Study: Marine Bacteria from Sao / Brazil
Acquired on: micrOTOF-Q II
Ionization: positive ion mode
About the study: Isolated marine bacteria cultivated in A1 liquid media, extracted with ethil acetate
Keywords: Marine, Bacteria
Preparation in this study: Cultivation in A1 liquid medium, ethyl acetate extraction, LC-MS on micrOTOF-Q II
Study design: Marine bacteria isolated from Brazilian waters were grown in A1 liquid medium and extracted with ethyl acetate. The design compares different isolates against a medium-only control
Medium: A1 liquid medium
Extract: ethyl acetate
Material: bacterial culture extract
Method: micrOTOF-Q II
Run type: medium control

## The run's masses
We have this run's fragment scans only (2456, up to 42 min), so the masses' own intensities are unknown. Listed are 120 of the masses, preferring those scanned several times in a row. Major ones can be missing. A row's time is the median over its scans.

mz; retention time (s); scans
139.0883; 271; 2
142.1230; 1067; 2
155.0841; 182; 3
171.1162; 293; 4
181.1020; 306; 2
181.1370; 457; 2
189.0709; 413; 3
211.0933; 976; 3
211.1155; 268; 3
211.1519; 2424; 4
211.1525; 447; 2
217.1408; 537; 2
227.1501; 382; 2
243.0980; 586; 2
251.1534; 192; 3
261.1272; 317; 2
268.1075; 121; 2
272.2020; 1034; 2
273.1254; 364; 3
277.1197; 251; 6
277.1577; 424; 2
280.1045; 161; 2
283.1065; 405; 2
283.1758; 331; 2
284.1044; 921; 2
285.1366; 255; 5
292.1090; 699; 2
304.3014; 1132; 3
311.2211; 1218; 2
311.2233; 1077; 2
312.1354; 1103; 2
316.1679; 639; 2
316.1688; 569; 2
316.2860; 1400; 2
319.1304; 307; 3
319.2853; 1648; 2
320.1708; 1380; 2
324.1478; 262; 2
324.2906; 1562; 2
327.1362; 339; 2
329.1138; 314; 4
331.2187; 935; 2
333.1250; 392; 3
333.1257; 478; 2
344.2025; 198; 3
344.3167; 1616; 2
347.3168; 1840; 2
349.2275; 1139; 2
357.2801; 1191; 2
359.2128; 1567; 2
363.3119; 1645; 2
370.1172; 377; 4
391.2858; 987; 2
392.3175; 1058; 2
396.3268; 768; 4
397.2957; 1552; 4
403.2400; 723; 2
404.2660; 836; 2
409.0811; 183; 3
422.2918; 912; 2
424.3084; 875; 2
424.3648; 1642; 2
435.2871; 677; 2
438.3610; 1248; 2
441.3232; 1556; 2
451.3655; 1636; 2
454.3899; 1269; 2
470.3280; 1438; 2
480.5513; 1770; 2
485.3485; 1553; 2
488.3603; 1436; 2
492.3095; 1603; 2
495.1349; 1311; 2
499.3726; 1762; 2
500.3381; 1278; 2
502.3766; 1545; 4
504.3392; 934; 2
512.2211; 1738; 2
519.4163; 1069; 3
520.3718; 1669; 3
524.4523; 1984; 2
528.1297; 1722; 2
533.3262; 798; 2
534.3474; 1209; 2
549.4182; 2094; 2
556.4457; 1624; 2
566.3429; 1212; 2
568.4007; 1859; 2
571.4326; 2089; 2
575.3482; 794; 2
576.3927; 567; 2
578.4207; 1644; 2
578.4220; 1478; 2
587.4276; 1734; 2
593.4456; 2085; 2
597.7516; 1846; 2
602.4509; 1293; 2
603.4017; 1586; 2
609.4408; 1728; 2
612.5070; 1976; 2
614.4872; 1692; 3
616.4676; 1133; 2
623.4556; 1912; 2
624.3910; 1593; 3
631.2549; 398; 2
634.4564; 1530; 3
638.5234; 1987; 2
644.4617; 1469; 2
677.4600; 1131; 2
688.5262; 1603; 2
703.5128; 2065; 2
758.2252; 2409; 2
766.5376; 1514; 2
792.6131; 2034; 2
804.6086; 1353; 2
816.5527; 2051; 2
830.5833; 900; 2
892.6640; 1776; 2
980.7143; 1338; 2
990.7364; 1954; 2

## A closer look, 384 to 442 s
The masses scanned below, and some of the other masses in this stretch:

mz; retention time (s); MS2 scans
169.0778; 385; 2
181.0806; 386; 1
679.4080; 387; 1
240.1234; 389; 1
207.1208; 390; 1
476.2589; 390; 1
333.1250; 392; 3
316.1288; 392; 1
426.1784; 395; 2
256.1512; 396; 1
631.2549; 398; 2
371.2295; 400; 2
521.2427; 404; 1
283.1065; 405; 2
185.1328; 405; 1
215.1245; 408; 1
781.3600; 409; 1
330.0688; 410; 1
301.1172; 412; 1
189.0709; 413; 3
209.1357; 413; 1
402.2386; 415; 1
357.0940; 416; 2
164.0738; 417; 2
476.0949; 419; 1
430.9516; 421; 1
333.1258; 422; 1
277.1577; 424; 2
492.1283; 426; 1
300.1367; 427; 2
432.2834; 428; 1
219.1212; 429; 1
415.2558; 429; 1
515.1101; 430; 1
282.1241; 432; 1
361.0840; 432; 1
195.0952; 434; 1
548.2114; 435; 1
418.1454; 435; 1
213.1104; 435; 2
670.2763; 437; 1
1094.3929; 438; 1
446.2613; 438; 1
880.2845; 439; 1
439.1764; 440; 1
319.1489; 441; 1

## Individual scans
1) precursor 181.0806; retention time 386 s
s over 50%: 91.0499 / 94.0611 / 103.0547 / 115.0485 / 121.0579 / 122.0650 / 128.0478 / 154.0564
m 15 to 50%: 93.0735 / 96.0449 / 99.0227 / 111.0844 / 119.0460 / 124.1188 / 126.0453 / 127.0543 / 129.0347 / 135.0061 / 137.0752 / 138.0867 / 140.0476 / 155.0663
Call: Mass differences fit C2H4O2 to 121.0579. Fragments with one fitting formula: 115.0485 C4H7N2O2+.

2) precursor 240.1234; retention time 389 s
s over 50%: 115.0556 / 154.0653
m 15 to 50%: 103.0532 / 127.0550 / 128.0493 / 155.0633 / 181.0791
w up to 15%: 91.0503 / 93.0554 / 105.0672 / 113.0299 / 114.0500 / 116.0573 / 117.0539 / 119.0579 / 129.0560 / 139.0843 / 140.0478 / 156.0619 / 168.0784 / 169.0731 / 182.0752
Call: Fragments with one fitting formula: 117.0539 C5H9O3+.

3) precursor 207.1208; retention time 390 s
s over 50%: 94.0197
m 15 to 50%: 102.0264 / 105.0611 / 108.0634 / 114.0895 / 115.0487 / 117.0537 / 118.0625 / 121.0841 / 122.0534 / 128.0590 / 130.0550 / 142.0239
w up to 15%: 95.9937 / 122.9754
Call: Fragments with one fitting formula: 121.0841 C5H13O3+, 117.0537 C5H9O3+.

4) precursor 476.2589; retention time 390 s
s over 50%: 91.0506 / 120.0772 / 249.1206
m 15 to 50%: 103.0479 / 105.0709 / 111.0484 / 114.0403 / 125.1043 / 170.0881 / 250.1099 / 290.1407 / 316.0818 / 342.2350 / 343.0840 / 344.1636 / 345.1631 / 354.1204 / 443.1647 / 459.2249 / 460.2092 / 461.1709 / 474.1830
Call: Mass differences fit NH3 to 459.2249.

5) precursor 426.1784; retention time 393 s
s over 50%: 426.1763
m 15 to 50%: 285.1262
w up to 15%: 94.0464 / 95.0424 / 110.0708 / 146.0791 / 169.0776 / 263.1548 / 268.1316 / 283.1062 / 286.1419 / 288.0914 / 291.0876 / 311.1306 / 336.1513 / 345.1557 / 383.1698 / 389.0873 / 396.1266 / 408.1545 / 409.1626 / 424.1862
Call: Mass differences fit HNCO to 383.1698. Fragments with one fitting formula: 146.0791 C6H12NO3+.

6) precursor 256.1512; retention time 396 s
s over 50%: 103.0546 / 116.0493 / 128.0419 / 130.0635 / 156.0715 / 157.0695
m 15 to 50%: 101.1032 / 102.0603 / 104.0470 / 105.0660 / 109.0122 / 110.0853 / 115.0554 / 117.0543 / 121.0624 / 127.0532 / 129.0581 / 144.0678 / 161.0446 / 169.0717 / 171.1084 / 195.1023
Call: No confident match or formula.

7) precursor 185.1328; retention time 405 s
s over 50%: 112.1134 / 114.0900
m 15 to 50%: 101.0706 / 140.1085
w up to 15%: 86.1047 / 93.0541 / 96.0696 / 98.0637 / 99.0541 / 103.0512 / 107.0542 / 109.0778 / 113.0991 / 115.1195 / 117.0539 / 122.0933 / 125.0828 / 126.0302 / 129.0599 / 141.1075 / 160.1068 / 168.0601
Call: Mass differences fit CH3NO to 140.1085.

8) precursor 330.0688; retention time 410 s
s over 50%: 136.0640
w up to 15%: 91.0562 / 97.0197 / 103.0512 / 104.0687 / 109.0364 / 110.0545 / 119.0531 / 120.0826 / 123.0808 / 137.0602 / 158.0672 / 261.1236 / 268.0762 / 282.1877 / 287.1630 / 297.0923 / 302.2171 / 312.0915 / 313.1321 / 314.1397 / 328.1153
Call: Fragments with one fitting formula: 104.0687 C4H10NO2+.

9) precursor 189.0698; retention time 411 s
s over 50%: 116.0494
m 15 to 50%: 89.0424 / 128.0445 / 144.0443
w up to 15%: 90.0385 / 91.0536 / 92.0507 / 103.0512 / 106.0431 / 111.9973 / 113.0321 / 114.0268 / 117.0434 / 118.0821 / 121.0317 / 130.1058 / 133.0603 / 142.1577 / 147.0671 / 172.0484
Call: No confident match or formula.

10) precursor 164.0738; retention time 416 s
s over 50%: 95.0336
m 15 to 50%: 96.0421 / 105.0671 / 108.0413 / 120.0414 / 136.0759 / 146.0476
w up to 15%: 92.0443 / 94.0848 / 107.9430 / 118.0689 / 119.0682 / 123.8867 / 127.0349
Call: No annotation.

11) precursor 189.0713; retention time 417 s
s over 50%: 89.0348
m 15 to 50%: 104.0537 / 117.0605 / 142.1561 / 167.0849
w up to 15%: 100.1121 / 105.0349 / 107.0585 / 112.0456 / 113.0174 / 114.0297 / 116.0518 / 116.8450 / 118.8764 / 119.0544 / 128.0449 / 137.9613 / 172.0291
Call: Candidate ion formulas, none certain: C7H13N2O2S+, score 0.09.

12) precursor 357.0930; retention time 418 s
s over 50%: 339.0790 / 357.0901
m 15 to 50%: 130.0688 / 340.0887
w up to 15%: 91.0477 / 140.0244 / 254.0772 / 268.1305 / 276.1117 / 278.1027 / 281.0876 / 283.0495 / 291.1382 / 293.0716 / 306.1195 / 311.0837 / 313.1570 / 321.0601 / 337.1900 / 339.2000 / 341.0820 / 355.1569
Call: Mass differences fit H2O to 339.0790. Candidate ion formulas, none certain: C18H17N2O4S+, score 0.69. If right, neutral C18H16N2O4S, [M+H]+.

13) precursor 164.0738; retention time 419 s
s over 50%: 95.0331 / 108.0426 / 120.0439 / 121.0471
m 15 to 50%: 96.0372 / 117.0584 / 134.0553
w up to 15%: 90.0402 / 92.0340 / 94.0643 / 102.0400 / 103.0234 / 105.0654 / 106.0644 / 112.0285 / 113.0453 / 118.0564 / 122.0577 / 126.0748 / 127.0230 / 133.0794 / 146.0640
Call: Likely formula C9H9NO2 ([M+H]+, ion C9H10NO2+). Some main peaks are unassigned, so the spectrum may be mixed.

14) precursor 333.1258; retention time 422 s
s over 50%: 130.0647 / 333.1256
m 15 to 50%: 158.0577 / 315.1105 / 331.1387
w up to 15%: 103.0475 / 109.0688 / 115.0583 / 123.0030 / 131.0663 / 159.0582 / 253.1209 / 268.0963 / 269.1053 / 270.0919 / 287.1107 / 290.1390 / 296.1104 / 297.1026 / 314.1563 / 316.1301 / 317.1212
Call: Mass differences fit H2O to 315.1105. Fragments with one fitting formula: 130.0647 C9H8N+. Often a marker: 130.0647 (indole methylene); isomers are possible.

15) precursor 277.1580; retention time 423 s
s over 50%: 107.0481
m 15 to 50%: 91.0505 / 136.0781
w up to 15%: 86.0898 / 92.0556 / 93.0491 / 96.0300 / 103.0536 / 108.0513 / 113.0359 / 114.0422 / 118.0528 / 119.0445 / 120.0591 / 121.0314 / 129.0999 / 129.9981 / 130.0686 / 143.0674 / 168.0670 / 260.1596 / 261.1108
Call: [M+H]+ of C15H20N2O3; probably Cyclo(Tyr-Leu), CC(C)CC1NC(=O)C(Cc2ccc(O)cc2)NC1=O or a near isomer. Confidence 0.76. Likely class: Carboxylic acids and derivatives.

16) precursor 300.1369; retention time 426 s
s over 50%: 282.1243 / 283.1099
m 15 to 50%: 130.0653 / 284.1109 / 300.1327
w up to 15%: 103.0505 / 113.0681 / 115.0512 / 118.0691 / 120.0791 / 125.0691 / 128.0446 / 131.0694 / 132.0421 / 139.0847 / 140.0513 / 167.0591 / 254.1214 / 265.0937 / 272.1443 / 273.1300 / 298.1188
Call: Mass differences fit H2O to 282.1243. The ion is C16H18N3O3+. This scan alone may not settle the call.

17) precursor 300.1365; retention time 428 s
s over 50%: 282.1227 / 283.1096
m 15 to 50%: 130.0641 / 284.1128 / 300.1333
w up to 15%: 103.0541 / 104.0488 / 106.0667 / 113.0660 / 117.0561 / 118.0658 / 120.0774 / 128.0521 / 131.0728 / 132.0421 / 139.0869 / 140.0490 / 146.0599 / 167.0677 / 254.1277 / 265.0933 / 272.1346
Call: Mass differences fit H2O to 282.1227. Likely formula C16H17N3O3 ([M+H]+, ion C16H18N3O3+). Confidence 0.96.
Ranked candidates for C16H17N3O3 [M+H]+:
- 48% O=C1C2CC3(O)c4ccccc4NC3N2C(=O)C2CCCN12
- 52% none of these

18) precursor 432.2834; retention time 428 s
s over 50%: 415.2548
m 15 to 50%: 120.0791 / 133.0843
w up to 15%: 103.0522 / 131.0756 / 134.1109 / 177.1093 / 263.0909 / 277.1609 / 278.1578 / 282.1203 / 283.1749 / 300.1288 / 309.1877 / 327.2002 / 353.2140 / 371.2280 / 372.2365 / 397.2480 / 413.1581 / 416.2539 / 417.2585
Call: Mass differences fit NH3 to 415.2548. Likely Nonaethylene glycol, OCCOCCOCCOCCOCCOCCOCCOCCOCCO (C18H38O10, [M+NH4]+). Confidence 0.82.
Ranked candidates for C18H38O10 [M+NH4]+:
- 82% Nonaethylene glycol, OCCOCCOCCOCCOCCOCCOCCOCCOCCO
- 18% none of these

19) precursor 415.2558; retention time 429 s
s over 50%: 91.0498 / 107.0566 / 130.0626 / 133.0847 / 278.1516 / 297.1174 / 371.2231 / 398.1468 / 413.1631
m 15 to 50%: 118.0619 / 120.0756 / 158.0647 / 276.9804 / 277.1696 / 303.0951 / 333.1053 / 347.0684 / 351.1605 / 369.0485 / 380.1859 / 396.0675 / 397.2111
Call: Comes out with scan 18, and the two masses fit one molecule, C18H38O10, as [M+NH4]+ there and [M+H]+ here. The ion is then C18H39O10+.

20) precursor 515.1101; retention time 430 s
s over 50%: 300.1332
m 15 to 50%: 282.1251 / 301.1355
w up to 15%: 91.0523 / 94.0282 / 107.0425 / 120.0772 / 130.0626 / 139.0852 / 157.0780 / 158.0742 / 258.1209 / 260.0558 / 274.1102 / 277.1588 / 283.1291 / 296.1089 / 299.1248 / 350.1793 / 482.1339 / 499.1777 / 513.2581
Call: Candidate ion formulas, none certain: C19H23N4O11S+, score 0.30.

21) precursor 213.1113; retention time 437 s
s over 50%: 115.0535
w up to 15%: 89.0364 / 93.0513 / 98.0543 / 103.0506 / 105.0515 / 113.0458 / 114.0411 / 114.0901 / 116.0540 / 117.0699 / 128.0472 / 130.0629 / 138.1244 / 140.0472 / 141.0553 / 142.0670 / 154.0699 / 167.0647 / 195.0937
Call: Candidate ion formulas, none certain: C11H17O4+, score 0.17.

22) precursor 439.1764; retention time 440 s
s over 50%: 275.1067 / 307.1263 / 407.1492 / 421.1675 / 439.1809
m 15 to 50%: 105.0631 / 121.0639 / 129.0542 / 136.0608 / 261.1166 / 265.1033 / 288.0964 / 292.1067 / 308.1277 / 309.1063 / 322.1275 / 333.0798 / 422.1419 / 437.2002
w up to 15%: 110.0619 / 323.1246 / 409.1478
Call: Unassigned.

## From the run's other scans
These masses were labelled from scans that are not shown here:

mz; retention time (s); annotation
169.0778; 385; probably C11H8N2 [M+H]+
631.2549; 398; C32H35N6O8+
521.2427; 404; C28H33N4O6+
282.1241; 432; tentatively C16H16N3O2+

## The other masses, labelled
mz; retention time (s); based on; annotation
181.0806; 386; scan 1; unassigned
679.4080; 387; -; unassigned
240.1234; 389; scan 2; unassigned
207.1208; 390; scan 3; unassigned
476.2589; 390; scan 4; unassigned
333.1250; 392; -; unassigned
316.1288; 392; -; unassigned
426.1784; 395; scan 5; unassigned
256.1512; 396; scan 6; unassigned
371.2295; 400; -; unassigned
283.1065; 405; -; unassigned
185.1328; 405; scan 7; unassigned
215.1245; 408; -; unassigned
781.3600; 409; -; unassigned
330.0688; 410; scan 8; unassigned
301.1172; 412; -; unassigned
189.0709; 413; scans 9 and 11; unassigned
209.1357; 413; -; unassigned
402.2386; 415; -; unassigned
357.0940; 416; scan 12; unassigned
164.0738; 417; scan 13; probably C9H9NO2 [M+H]+ (the spectrum may be mixed)
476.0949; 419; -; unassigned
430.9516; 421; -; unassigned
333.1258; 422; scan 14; unassigned
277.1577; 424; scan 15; likely Cyclo(Tyr-Leu) or an isomer, C15H20N2O3 [M+H]+
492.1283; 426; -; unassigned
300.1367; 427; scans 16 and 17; probably C16H17N3O3 [M+H]+
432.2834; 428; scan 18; likely Nonaethylene glycol, C18H38O10 [M+NH4]+, usually a lab contaminant
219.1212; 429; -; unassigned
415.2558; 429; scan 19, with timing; probably [M+H]+ of the molecule that gives 432.2834 (likely Nonaethylene glycol), usually a lab contaminant
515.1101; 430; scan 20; unassigned
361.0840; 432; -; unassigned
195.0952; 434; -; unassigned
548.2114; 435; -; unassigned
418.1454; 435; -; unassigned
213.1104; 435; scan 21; unassigned
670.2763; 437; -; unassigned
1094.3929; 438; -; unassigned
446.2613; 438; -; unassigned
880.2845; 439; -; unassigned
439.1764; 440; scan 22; unassigned
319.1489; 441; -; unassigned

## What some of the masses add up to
- At 428 s, 2 masses probably come from one molecule, likely Nonaethylene glycol (C18H38O10), usually a lab contaminant: 432.2834 [M+NH4]+ and 415.2558 [M+H]+.